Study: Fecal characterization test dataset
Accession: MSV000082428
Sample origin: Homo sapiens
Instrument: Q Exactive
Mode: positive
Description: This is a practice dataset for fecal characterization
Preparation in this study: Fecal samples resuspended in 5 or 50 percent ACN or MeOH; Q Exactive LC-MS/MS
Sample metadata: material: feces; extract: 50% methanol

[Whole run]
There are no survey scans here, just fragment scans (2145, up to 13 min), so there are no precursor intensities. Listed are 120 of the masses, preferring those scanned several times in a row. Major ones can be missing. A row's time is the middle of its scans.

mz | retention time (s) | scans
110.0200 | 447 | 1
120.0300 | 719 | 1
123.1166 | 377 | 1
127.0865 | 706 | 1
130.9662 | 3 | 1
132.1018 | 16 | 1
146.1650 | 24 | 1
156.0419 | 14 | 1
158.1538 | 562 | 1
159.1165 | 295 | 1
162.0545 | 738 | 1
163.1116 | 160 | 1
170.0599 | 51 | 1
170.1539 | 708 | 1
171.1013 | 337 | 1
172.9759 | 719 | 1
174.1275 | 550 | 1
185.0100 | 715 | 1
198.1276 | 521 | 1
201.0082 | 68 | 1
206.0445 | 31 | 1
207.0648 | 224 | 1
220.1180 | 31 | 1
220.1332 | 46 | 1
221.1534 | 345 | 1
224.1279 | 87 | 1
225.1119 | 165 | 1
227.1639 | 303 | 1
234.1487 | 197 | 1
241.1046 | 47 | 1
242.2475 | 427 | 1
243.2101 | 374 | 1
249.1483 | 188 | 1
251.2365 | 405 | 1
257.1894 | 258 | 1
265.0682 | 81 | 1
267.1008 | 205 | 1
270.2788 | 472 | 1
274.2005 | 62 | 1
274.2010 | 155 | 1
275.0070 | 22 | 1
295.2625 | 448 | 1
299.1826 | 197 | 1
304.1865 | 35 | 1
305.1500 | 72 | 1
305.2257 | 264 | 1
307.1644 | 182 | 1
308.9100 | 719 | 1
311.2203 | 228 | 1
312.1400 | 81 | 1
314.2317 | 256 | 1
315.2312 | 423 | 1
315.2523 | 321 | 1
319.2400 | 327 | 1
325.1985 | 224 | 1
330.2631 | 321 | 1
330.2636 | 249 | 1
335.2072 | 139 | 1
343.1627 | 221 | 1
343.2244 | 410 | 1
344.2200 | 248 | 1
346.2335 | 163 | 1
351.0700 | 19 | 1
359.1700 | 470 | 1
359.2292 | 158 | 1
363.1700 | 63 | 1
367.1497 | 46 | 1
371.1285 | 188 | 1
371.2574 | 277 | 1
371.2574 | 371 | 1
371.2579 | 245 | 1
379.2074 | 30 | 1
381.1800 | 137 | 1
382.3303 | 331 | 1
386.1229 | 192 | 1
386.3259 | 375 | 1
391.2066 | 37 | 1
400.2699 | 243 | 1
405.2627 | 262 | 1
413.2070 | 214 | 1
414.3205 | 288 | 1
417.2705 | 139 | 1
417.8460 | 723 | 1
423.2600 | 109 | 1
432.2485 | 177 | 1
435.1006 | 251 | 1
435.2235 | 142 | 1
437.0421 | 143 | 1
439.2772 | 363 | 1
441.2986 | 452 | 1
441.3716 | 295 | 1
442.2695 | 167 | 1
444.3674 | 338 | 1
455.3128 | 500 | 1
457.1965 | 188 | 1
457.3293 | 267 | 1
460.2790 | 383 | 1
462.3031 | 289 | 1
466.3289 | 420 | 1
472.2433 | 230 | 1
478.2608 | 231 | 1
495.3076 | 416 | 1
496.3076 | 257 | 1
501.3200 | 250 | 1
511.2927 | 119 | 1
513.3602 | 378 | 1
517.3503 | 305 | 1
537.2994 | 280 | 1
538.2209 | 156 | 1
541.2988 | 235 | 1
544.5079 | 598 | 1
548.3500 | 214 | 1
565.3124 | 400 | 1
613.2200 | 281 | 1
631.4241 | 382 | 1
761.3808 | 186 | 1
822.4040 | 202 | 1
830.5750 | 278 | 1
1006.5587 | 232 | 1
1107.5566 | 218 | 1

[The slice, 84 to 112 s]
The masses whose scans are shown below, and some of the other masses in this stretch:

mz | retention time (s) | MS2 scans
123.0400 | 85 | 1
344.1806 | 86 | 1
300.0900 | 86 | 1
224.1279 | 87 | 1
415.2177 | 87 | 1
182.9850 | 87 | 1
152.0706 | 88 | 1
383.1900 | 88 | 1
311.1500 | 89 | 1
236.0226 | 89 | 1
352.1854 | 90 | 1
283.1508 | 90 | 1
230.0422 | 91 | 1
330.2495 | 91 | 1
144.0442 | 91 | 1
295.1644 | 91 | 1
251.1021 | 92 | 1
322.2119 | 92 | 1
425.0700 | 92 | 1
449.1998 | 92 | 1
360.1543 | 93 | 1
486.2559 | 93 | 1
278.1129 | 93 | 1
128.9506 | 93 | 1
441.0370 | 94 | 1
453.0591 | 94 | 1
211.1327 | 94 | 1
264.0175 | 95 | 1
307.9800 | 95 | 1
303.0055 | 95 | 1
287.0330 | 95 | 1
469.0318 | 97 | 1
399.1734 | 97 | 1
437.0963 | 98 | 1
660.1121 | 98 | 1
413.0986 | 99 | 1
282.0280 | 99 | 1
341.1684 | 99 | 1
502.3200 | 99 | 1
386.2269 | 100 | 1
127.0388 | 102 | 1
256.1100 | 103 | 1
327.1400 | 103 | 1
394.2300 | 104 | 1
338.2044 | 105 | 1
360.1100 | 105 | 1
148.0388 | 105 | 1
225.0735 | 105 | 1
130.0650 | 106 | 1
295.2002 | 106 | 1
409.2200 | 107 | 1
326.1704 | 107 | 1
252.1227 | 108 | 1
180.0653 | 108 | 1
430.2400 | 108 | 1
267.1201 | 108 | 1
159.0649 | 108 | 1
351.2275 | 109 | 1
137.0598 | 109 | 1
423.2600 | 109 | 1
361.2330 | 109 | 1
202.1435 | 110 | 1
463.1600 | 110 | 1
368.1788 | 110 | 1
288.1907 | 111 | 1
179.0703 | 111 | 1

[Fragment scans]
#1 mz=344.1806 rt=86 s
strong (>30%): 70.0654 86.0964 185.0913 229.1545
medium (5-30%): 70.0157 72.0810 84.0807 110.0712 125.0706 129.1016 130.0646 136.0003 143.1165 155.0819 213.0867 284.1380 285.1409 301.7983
[M+H]+ of C15H25N3O6; a weak lead is Asp-Pro-Ile, CCC(C)C(NC(=O)C1CCCN1C(=O)C(N)CC(=O)O)C(=O)O or something close to it.
Peaks: m/z 70.0654 C4H8N+; m/z 72.0810 C4H10N+; m/z 84.0807 C5H10N+; m/z 86.0964 C5H12N+; m/z 110.0712 C5H8N3+; m/z 125.0706 C6H9N2O+; m/z 129.1016 C6H13N2O+; m/z 130.0646 C9H8N+; m/z 155.0819 C7H11N2O2+ (C8H15NO4 lost); m/z 185.0913 C8H13N2O3+ (C7H13NO3 lost); m/z 213.0867 C9H13N2O4+ (C6H13NO2 lost); m/z 229.1545 C11H21N2O3+ (C4H5NO3 lost)
Chance of each structure for C15H25N3O6 [M+H]+: Asp-Pro-Ile, CCC(C)C(NC(=O)C1CCCN1C(=O)C(N)CC(=O)O)C(=O)O 0.24; Asp-Pro-Leu, CC(C)CC(NC(=O)C1CCCN1C(=O)C(N)CC(=O)O)C(=O)O 0.16; not listed 0.60

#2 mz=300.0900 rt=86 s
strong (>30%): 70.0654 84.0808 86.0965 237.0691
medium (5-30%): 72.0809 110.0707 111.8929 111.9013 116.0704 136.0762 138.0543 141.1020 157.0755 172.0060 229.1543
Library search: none. No formula scored well. By mass alone: 157.0755 C10H9N2+, 136.0762 C8H10NO+, 116.0704 C5H10NO2+, 110.0707 C5H8N3+, 86.0965 C5H12N+, 84.0808 C5H10N+, 72.0809 C4H10N+, 70.0654 C4H8N+. Possible markers: 86.0965 (leucine or isoleucine immonium), 84.0808 (lysine or pipecolate immonium), 70.0654 (proline immonium).

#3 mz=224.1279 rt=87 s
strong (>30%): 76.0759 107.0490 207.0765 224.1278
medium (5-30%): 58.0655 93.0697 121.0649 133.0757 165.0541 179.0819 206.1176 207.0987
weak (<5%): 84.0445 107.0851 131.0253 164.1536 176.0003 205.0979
Ion formula C12H18NO3+; adduct and structure open. Likely class: Phenols.
Peaks: m/z 58.0655 C3H8N+ (C9H10O3 lost); m/z 76.0759 C3H10NO+ (C9H8O2 lost); m/z 84.0445 C4H6NO+ (C8H12O2 lost); m/z 93.0697 C7H9+ (C5H9NO3 lost); m/z 107.0490 C7H7O+ (C5H11NO2 lost); m/z 107.0851 C8H11+ (C4H7NO3 lost); m/z 121.0649 C8H9O+ (C4H9NO2 lost); m/z 165.0541 C9H9O3+ (C3H9N lost); m/z 206.1176 C12H16NO2+ (H2O lost); m/z 224.1278 C12H18NO3+ precursor

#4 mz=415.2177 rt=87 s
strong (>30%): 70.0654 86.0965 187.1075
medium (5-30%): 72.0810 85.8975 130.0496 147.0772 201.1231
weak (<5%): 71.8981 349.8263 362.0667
Ion C18H31N4O7+, likely [M+H]+ of C18H30N4O7; structure open.
Peaks: m/z 70.0654 C4H8N+; m/z 72.0810 C4H10N+; m/z 86.0965 C5H12N+; m/z 130.0496 C5H8NO3+; m/z 147.0772 C5H11N2O3+; m/z 187.1075 C8H15N2O3+; m/z 201.1231 C9H17N2O3+

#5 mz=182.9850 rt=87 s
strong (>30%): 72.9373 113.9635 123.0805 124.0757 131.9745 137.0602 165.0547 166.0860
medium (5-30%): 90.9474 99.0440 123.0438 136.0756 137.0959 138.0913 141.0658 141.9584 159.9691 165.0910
Likely inorganic or metal-containing ion. This scan alone may not settle the call.

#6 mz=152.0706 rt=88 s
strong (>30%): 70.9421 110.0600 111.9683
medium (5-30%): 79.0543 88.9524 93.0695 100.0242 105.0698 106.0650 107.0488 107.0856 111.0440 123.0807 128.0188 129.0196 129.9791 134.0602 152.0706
Tentatively Acetaminophen, CC(=O)Nc1ccc(O)cc1 (C8H9NO2, [M+H]+).

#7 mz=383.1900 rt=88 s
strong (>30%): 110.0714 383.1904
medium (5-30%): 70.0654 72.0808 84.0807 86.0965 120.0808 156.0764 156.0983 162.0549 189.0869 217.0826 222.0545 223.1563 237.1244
Ion formula probably C15H28N4NaO6+. Another ion of the same compound would help confirm this.
Peaks: m/z 70.0654 C4H8N+; m/z 72.0808 C4H10N+; m/z 84.0807 C5H10N+; m/z 86.0965 C5H12N+; m/z 110.0714 C5H8N3+; m/z 120.0808 C8H10N+; m/z 156.0764 C6H10N3O2+; m/z 162.0549 C9H8NO2+; m/z 189.0869 C7H13N2O4+ (C8H15N2NaO2 lost); m/z 223.1563 C13H21NO2+•; m/z 383.1904 C15H28N4NaO6+ precursor

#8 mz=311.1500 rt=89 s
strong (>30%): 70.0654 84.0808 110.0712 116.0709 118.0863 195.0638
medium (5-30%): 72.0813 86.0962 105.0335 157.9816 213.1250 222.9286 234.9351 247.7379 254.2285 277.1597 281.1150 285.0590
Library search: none. Candidate ion formulas, none certain: C17H19N4O2+, score 0.65. If right, neutral C17H18N4O2, [M+H]+. Under C17H19N4O2+: fragments: 118.0863 C5H12NO2+, 116.0709 C5H10NO2+, 110.0712 C5H8N3+, 105.0335 C7H5O+, 86.0962 C5H12N+, 84.0808 C5H10N+, 72.0813 C4H10N+, 70.0654 C4H8N+.

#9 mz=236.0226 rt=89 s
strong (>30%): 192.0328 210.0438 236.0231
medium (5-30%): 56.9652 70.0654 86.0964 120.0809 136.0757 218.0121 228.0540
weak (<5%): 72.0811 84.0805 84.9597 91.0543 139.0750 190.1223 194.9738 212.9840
Probably not a sample metabolite as such: calcium adduct ion, CaC9H10NO4+.

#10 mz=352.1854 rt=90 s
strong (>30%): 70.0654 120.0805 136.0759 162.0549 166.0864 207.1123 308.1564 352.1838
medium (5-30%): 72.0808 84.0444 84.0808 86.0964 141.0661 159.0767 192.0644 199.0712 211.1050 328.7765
[M+H]+ of C17H25N3O5; a weak lead is Ala-Tyr-Val, CC(N)C(=O)NC(Cc1ccc(O)cc1)C(=O)NC(C(=O)O)C(C)C or something close to it.
Peaks: m/z 70.0654 C4H8N+; m/z 72.0808 C4H10N+; m/z 84.0444 C4H6NO+; m/z 84.0808 C5H10N+; m/z 86.0964 C5H12N+; m/z 120.0805 C8H10N+; m/z 136.0759 C8H10NO+; m/z 141.0661 C6H9N2O2+; m/z 159.0767 C6H11N2O3+ (C11H15NO2 lost); m/z 162.0549 C9H8NO2+ (C8H18N2O3 lost); m/z 166.0864 C9H12NO2+ (C8H14N2O3 lost); m/z 199.0712 C8H11N2O4+ (C9H15NO lost); m/z 207.1123 C11H15N2O2+ (C6H11NO3 lost); m/z 352.1838 C17H26N3O5+ precursor
Chance of each structure for C17H25N3O5 [M+H]+: Ala-Tyr-Val, CC(N)C(=O)NC(Cc1ccc(O)cc1)C(=O)NC(C(=O)O)C(C)C 0.07; Tyr-Ala-Val, CC(NC(=O)C(N)Cc1ccc(O)cc1)C(=O)NC(C(=O)O)C(C)C 0.04; not listed 0.89

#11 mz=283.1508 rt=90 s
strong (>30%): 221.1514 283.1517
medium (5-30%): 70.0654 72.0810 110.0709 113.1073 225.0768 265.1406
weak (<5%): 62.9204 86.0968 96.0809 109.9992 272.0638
Formula C11H18N6O3 ([M+H]+), rings plus double bonds: 6. No structure assigned.
Peaks: m/z 70.0654 C4H8N+; m/z 72.0810 C4H10N+; m/z 86.0968 C5H12N+ (C6H7N5O3 lost); m/z 96.0809 C6H10N+ (C5H9N5O3 lost); m/z 109.9992 C3N3O2+ (C8H19N3O lost); m/z 110.0709 C5H8N3+ (C6H11N3O3 lost); m/z 113.1073 C6H13N2+ (C5H6N4O3 lost); m/z 221.1514 C10H17N6+ (CH2O3 lost); m/z 265.1406 C11H17N6O2+ (H2O lost); m/z 283.1517 C11H19N6O3+ precursor

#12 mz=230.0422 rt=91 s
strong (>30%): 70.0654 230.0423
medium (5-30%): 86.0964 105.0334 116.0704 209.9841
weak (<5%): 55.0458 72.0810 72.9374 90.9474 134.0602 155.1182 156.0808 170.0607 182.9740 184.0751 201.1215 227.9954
Ion formula probably C10H9NNaO4+. Another ion of the same compound would help confirm this.

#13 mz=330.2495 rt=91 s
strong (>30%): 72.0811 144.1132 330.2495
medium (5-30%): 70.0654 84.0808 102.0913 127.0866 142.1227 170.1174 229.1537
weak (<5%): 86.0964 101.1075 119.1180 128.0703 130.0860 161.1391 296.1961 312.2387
Ion formula probably C15H32N5O3+. Likely class: Carboxylic acids and derivatives.
Peaks: m/z 70.0654 C4H8N+; m/z 72.0811 C4H10N+; m/z 84.0808 C5H10N+; m/z 102.0913 C5H12NO+; m/z 119.1180 C5H15N2O+; m/z 127.0866 C6H11N2O+; m/z 130.0860 C6H12NO2+; m/z 142.1227 C8H16NO+ (C7H16N4O2 lost); m/z 144.1132 C6H14N3O+ (C9H18N2O2 lost); m/z 161.1391 C6H17N4O+ (C9H15NO2 lost); m/z 170.1174 C9H16NO2+ (C6H16N4O lost); m/z 229.1537 C11H21N2O3+ (C4H11N3 lost); m/z 312.2387 C15H30N5O2+ (H2O lost); m/z 330.2495 C15H32N5O3+ precursor

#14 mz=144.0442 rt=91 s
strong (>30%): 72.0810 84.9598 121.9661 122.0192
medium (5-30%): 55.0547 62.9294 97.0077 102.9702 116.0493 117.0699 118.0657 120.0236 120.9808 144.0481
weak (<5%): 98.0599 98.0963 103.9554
Ion formula C9H6NO+; adduct and structure open. Another ion of the same compound would help confirm this.

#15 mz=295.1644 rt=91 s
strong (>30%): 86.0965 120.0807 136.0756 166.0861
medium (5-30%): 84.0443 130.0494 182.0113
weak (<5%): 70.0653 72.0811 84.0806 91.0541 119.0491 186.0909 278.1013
C15H22N2O4, [M+H]+: H-Tyr-Leu-OH or an isomer (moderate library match). CC(C)CC(NC(=O)C(N)Cc1ccc(O)cc1)C(=O)O. Class: Carboxylic acids and derivatives.
Peaks: m/z 70.0653 C4H8N+; m/z 72.0811 C4H10N+; m/z 84.0443 C4H6NO+; m/z 84.0806 C5H10N+; m/z 86.0965 C5H12N+; m/z 91.0541 C7H7+; m/z 119.0491 C8H7O+ (C7H16N2O3 lost); m/z 120.0807 C8H10N+ (C7H13NO4 lost); m/z 136.0756 C8H10NO+ (C7H13NO3 lost); m/z 166.0861 C9H12NO2+ (C6H11NO2 lost)

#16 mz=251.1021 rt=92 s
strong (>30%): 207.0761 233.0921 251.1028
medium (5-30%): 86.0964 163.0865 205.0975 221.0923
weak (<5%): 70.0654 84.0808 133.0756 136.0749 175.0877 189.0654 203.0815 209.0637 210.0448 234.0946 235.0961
Ion formula C12H15N2O4+; adduct and structure open.
Peaks: m/z 133.0756 C8H9N2+ (C4H6O4 lost); m/z 136.0749 C8H10NO+ (C4H5NO3 lost); m/z 163.0865 C9H11N2O+ (C3H4O3 lost); m/z 203.0815 C11H11N2O2+ (CH4O2 lost); m/z 205.0975 C11H13N2O2+ (CH2O2 lost); m/z 207.0761 C10H11N2O3+ (C2H4O lost); m/z 221.0923 C11H13N2O3+ (CH2O lost); m/z 233.0921 C12H13N2O3+ (H2O lost); m/z 251.1028 C12H15N2O4+ precursor

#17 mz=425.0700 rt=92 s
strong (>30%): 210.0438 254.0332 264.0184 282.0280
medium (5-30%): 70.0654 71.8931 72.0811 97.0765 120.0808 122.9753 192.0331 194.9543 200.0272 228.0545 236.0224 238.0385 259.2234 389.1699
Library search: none. Candidate ion formulas, none certain: C12H18N4O11P+, score 0.29. By mass alone: 120.0808 C8H10N+, 97.0765 C5H9N2+, 72.0811 C4H10N+, 70.0654 C4H8N+.

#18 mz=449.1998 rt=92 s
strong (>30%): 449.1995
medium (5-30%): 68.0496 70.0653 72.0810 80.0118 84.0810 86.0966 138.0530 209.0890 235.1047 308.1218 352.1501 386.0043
Ion C19H30N4NaO7+, likely [M+Na]+ of C19H30N4O7; structure open.
Peaks: m/z 68.0496 C4H6N+; m/z 70.0653 C4H8N+; m/z 72.0810 C4H10N+; m/z 84.0810 C5H10N+; m/z 86.0966 C5H12N+; m/z 138.0530 C5H9NNaO2+; m/z 209.0890 C8H14N2NaO3+; m/z 235.1047 C10H16N2NaO3+; m/z 308.1218 C12H19N3NaO5+ (C7H11NO2 lost); m/z 352.1501 C16H22N3O6+ (C3H8NNaO lost); m/z 449.1995 C19H30N4NaO7+ precursor

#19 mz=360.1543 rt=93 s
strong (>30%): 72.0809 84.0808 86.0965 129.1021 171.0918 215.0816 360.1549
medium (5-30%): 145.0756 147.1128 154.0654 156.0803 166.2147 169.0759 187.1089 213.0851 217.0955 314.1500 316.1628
Ion C18H22N3O5+, likely [M+H]+ of C18H21N3O5; structure open.
Peaks: m/z 72.0809 C4H10N+; m/z 84.0808 C5H10N+; m/z 86.0965 C5H12N+; m/z 129.1021 C6H13N2O+; m/z 145.0756 C9H9N2+; m/z 147.1128 C6H15N2O2+; m/z 154.0654 C11H8N+; m/z 156.0803 C11H10N+; m/z 169.0759 C11H9N2+ (C7H13NO5 lost); m/z 171.0918 C11H11N2+ (C7H11NO5 lost); m/z 215.0816 C12H11N2O2+ (C6H11NO3 lost); m/z 314.1500 C17H20N3O3+ (CH2O2 lost); m/z 360.1549 C18H22N3O5+ precursor
Chance of each structure for C18H21N3O5 [M+H]+: CC(C)C(NC(=O)C1Cc2c([nH]c3ccccc23)C(C(=O)O)N1)C(=O)O (in silico) 0.10; not listed 0.90

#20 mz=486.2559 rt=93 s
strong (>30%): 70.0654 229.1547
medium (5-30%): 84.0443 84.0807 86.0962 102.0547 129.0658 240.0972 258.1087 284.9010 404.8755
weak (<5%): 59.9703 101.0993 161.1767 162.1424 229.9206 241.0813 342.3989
Ion C21H36N5O8+, likely [M+H]+ of C21H35N5O8; structure open.
Peaks: m/z 70.0654 C4H8N+; m/z 84.0443 C4H6NO+; m/z 84.0807 C5H10N+; m/z 86.0962 C5H12N+; m/z 102.0547 C4H8NO2+; m/z 129.0658 C5H9N2O2+; m/z 161.1767 C7H21N4+; m/z 229.1547 C11H21N2O3+; m/z 240.0972 C10H14N3O4+; m/z 241.0813 C10H13N2O5+; m/z 258.1087 C10H16N3O5+
Chance of each structure for C21H35N5O8 [M+H]+: CC(C)CC(NC(=O)C1CCCN1C(=O)C(CCC(N)=O)NC(=O)C(N)CCC(=O)O)C(=O)O (in silico) 0.06; CCC(C)C(NC(=O)C1CCCN1C(=O)C(CCC(N)=O)NC(=O)C(N)CCC(=O)O)C(=O)O (in silico) 0.05; not listed 0.89

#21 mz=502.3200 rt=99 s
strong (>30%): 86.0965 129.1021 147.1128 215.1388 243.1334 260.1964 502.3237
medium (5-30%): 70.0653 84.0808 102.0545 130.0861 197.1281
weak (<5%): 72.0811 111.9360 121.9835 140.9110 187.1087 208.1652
Ion formula C23H44N5O7+; adduct and structure open. Likely class: Polypeptides.
Peaks: m/z 70.0653 C4H8N+; m/z 84.0808 C5H10N+; m/z 86.0965 C5H12N+; m/z 102.0545 C4H8NO2+; m/z 129.1021 C6H13N2O+; m/z 130.0861 C6H12NO2+; m/z 147.1128 C6H15N2O2+; m/z 197.1281 C10H17N2O2+; m/z 215.1388 C10H19N2O3+; m/z 243.1334 C11H19N2O4+; m/z 260.1964 C12H26N3O3+; m/z 502.3237 C23H44N5O7+ precursor

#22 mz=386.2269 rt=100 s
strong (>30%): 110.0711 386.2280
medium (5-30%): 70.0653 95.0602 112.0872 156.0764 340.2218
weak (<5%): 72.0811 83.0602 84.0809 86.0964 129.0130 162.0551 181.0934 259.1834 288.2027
Ion formula probably C18H32N3O6+. Likely class: Carboxylic acids and derivatives.
Peaks: m/z 70.0653 C4H8N+; m/z 72.0811 C4H10N+; m/z 83.0602 C4H7N2+; m/z 84.0809 C5H10N+; m/z 86.0964 C5H12N+; m/z 95.0602 C5H7N2+; m/z 110.0711 C5H8N3+; m/z 112.0872 C5H10N3+; m/z 156.0764 C6H10N3O2+; m/z 162.0551 C9H8NO2+; m/z 340.2218 C17H30N3O4+ (CH2O2 lost); m/z 386.2280 C18H32N3O6+ precursor

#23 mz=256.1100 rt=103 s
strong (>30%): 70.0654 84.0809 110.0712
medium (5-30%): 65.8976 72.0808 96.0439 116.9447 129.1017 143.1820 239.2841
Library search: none. Candidate ion formulas, none certain: C11H18N3O2S+, score 0.12. By mass alone: 110.0712 C5H8N3+, 84.0809 C5H10N+, 72.0808 C4H10N+, 70.0654 C4H8N+. Possible markers: 110.0712 (histidine immonium), 84.0809 (lysine or pipecolate immonium), 70.0654 (proline immonium).

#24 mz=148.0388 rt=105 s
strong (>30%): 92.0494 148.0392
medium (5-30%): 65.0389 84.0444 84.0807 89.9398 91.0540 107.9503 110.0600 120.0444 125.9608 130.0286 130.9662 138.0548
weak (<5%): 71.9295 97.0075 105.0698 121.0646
Ion formula C8H6NO2+; adduct and structure open.
Peaks: m/z 65.0389 C5H5+ (C3HNO2 lost); m/z 92.0494 C6H6N+ (C2O2 lost); m/z 120.0444 C7H6NO+ (CO lost); m/z 148.0392 C8H6NO2+ precursor
Chance of each structure for C8H7NO3 [M+H-H2O]+: Formylanthranilic acid, O=CNc1ccccc1C(=O)O 0.24; Isatinic acid, Nc1ccccc1C(=O)C(=O)O 0.03; not listed 0.73

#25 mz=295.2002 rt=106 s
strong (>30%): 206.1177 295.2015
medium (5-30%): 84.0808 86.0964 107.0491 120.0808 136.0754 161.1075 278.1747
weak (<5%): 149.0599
Ion formula C16H27N2O3+; adduct and structure open.
Peaks: m/z 84.0808 C5H10N+; m/z 86.0964 C5H12N+; m/z 107.0491 C7H7O+ (C9H20N2O2 lost); m/z 120.0808 C8H10N+ (C8H17NO3 lost); m/z 136.0754 C8H10NO+ (C8H17NO2 lost); m/z 161.1075 C10H13N2+ (C6H14O3 lost); m/z 206.1177 C12H16NO2+ (C4H11NO lost); m/z 278.1747 C16H24NO3+ (NH3 lost); m/z 295.2015 C16H27N2O3+ precursor

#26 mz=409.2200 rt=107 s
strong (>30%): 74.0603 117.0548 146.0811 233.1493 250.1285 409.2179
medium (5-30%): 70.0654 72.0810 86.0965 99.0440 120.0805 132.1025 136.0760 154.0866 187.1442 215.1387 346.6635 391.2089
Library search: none. No formula scored well. Neutral losses: H2O to 391.2089. By mass alone: 154.0866 C8H12NO2+, 146.0811 C6H12NO3+, 136.0760 C8H10NO+, 132.1025 C6H14NO2+, 120.0805 C8H10N+, 117.0548 C5H9O3+, 99.0440 C5H7O2+, 86.0965 C5H12N+, 74.0603 C3H8NO+, 72.0810 C4H10N+, 70.0654 C4H8N+. Possible markers: 120.0805 (phenylalanine immonium), 86.0965 (leucine or isoleucine immonium), 70.0654 (proline immonium).

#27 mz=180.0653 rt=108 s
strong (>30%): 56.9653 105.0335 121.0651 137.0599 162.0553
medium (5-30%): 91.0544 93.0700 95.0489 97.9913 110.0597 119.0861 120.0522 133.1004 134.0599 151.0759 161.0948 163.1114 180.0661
Ion C9H10NO3+, likely [M+H]+ of C9H9NO3; structure open.
Peaks: m/z 91.0544 C7H7+ (C2H3NO3 lost); m/z 93.0700 C7H9+ (C2HNO3 lost); m/z 95.0489 C6H7O+ (C3H3NO2 lost); m/z 105.0335 C7H5O+ (C2H5NO2 lost); m/z 110.0597 C6H8NO+ (C3H2O2 lost); m/z 121.0651 C8H9O+ (CHNO2 lost); m/z 134.0599 C8H8NO+ (CH2O2 lost); m/z 137.0599 C8H9O2+ (HNCO lost); m/z 162.0553 C9H8NO2+ (H2O lost); m/z 180.0661 C9H10NO3+ precursor
Chance of each structure for C9H9NO3 [M+H]+: Hippuric acid, O=C(O)CNC(=O)c1ccccc1 0.43; not listed 0.57

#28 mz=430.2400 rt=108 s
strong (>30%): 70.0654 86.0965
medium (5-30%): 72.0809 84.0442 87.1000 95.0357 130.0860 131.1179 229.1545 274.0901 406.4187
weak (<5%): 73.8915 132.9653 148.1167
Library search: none. No formula scored well. By mass alone: 131.1179 C6H15N2O+, 130.0860 C6H12NO2+, 86.0965 C5H12N+, 84.0442 C4H6NO+, 72.0809 C4H10N+, 70.0654 C4H8N+. Possible markers: 86.0965 (leucine or isoleucine immonium), 70.0654 (proline immonium).

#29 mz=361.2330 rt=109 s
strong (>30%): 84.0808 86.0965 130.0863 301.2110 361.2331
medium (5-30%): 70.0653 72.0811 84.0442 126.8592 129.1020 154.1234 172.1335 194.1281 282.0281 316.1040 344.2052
Ion C17H33N2O6+, likely [M+H]+ of C17H32N2O6; structure open. Likely class: Carboxylic acids and derivatives.
Peaks: m/z 70.0653 C4H8N+; m/z 72.0811 C4H10N+; m/z 84.0442 C4H6NO+; m/z 84.0808 C5H10N+; m/z 86.0965 C5H12N+; m/z 129.1020 C6H13N2O+; m/z 130.0863 C6H12NO2+; m/z 154.1234 C9H16NO+; m/z 172.1335 C9H18NO2+ (C8H15NO4 lost); m/z 301.2110 C15H29N2O4+ (C2H4O2 lost); m/z 344.2052 C17H30NO6+ (NH3 lost); m/z 361.2331 C17H33N2O6+ precursor

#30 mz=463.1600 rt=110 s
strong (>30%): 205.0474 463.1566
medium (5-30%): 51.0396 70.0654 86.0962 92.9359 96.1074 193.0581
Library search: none. Candidate ion formulas, none certain: C24H23N4O6+, score 0.18. By mass alone: 86.0962 C5H12N+, 70.0654 C4H8N+. Possible markers: 86.0962 (leucine or isoleucine immonium).

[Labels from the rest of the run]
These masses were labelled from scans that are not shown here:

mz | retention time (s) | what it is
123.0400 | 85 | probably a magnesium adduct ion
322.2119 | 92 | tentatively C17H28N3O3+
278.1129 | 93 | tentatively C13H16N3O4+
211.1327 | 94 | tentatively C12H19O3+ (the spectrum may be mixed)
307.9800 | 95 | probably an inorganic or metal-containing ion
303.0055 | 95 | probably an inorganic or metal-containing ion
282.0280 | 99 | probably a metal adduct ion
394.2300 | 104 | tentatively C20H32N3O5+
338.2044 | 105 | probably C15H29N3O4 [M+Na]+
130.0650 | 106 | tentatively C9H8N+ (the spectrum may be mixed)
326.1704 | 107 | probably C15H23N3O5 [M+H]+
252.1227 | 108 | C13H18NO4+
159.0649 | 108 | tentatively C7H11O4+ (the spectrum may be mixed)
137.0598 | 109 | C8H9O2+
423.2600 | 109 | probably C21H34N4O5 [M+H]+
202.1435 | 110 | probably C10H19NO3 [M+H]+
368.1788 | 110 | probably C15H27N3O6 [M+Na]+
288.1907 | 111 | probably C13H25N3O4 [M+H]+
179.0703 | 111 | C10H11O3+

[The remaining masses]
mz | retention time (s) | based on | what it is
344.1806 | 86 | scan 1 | tentatively Asp-Pro-Ile or an isomer, C15H25N3O6 [M+H]+
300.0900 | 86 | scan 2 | unknown
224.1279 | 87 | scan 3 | C12H18NO3+
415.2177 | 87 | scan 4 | probably C18H30N4O7 [M+H]+
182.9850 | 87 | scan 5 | probably an inorganic or metal-containing ion
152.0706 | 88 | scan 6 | tentatively Acetaminophen, C8H9NO2 [M+H]+
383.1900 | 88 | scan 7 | tentatively C15H28N4NaO6+
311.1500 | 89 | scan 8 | unknown
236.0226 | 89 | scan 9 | probably a calcium adduct ion
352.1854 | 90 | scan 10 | tentatively Ala-Tyr-Val or an isomer, C17H25N3O5 [M+H]+
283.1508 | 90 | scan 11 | probably C11H18N6O3 [M+H]+
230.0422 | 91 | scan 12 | tentatively C10H9NNaO4+
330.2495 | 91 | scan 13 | tentatively C15H32N5O3+
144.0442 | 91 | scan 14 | probably C9H6NO+
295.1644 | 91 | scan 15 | tentatively H-Tyr-Leu-OH or an isomer, C15H22N2O4 [M+H]+
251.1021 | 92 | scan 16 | C12H15N2O4+
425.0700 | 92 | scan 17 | unknown
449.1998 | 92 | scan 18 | probably C19H30N4O7 [M+Na]+
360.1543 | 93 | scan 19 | probably C18H21N3O5 [M+H]+
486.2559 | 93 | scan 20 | probably C21H35N5O8 [M+H]+
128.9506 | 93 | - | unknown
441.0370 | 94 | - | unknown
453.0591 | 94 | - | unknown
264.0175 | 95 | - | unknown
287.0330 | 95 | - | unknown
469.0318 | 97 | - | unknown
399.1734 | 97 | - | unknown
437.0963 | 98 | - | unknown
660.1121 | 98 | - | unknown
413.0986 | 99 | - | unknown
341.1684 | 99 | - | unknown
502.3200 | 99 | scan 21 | C23H44N5O7+
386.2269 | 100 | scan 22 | tentatively C18H32N3O6+
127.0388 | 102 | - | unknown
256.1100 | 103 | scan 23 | unknown
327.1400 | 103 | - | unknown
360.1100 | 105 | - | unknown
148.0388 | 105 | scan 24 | C8H6NO2+
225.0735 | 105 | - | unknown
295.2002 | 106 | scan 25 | C16H27N2O3+
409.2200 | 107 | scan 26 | unknown
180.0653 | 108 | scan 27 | probably C9H9NO3 [M+H]+
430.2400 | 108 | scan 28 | unknown
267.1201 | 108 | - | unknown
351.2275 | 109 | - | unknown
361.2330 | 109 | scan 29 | probably C17H32N2O6 [M+H]+
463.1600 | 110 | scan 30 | unknown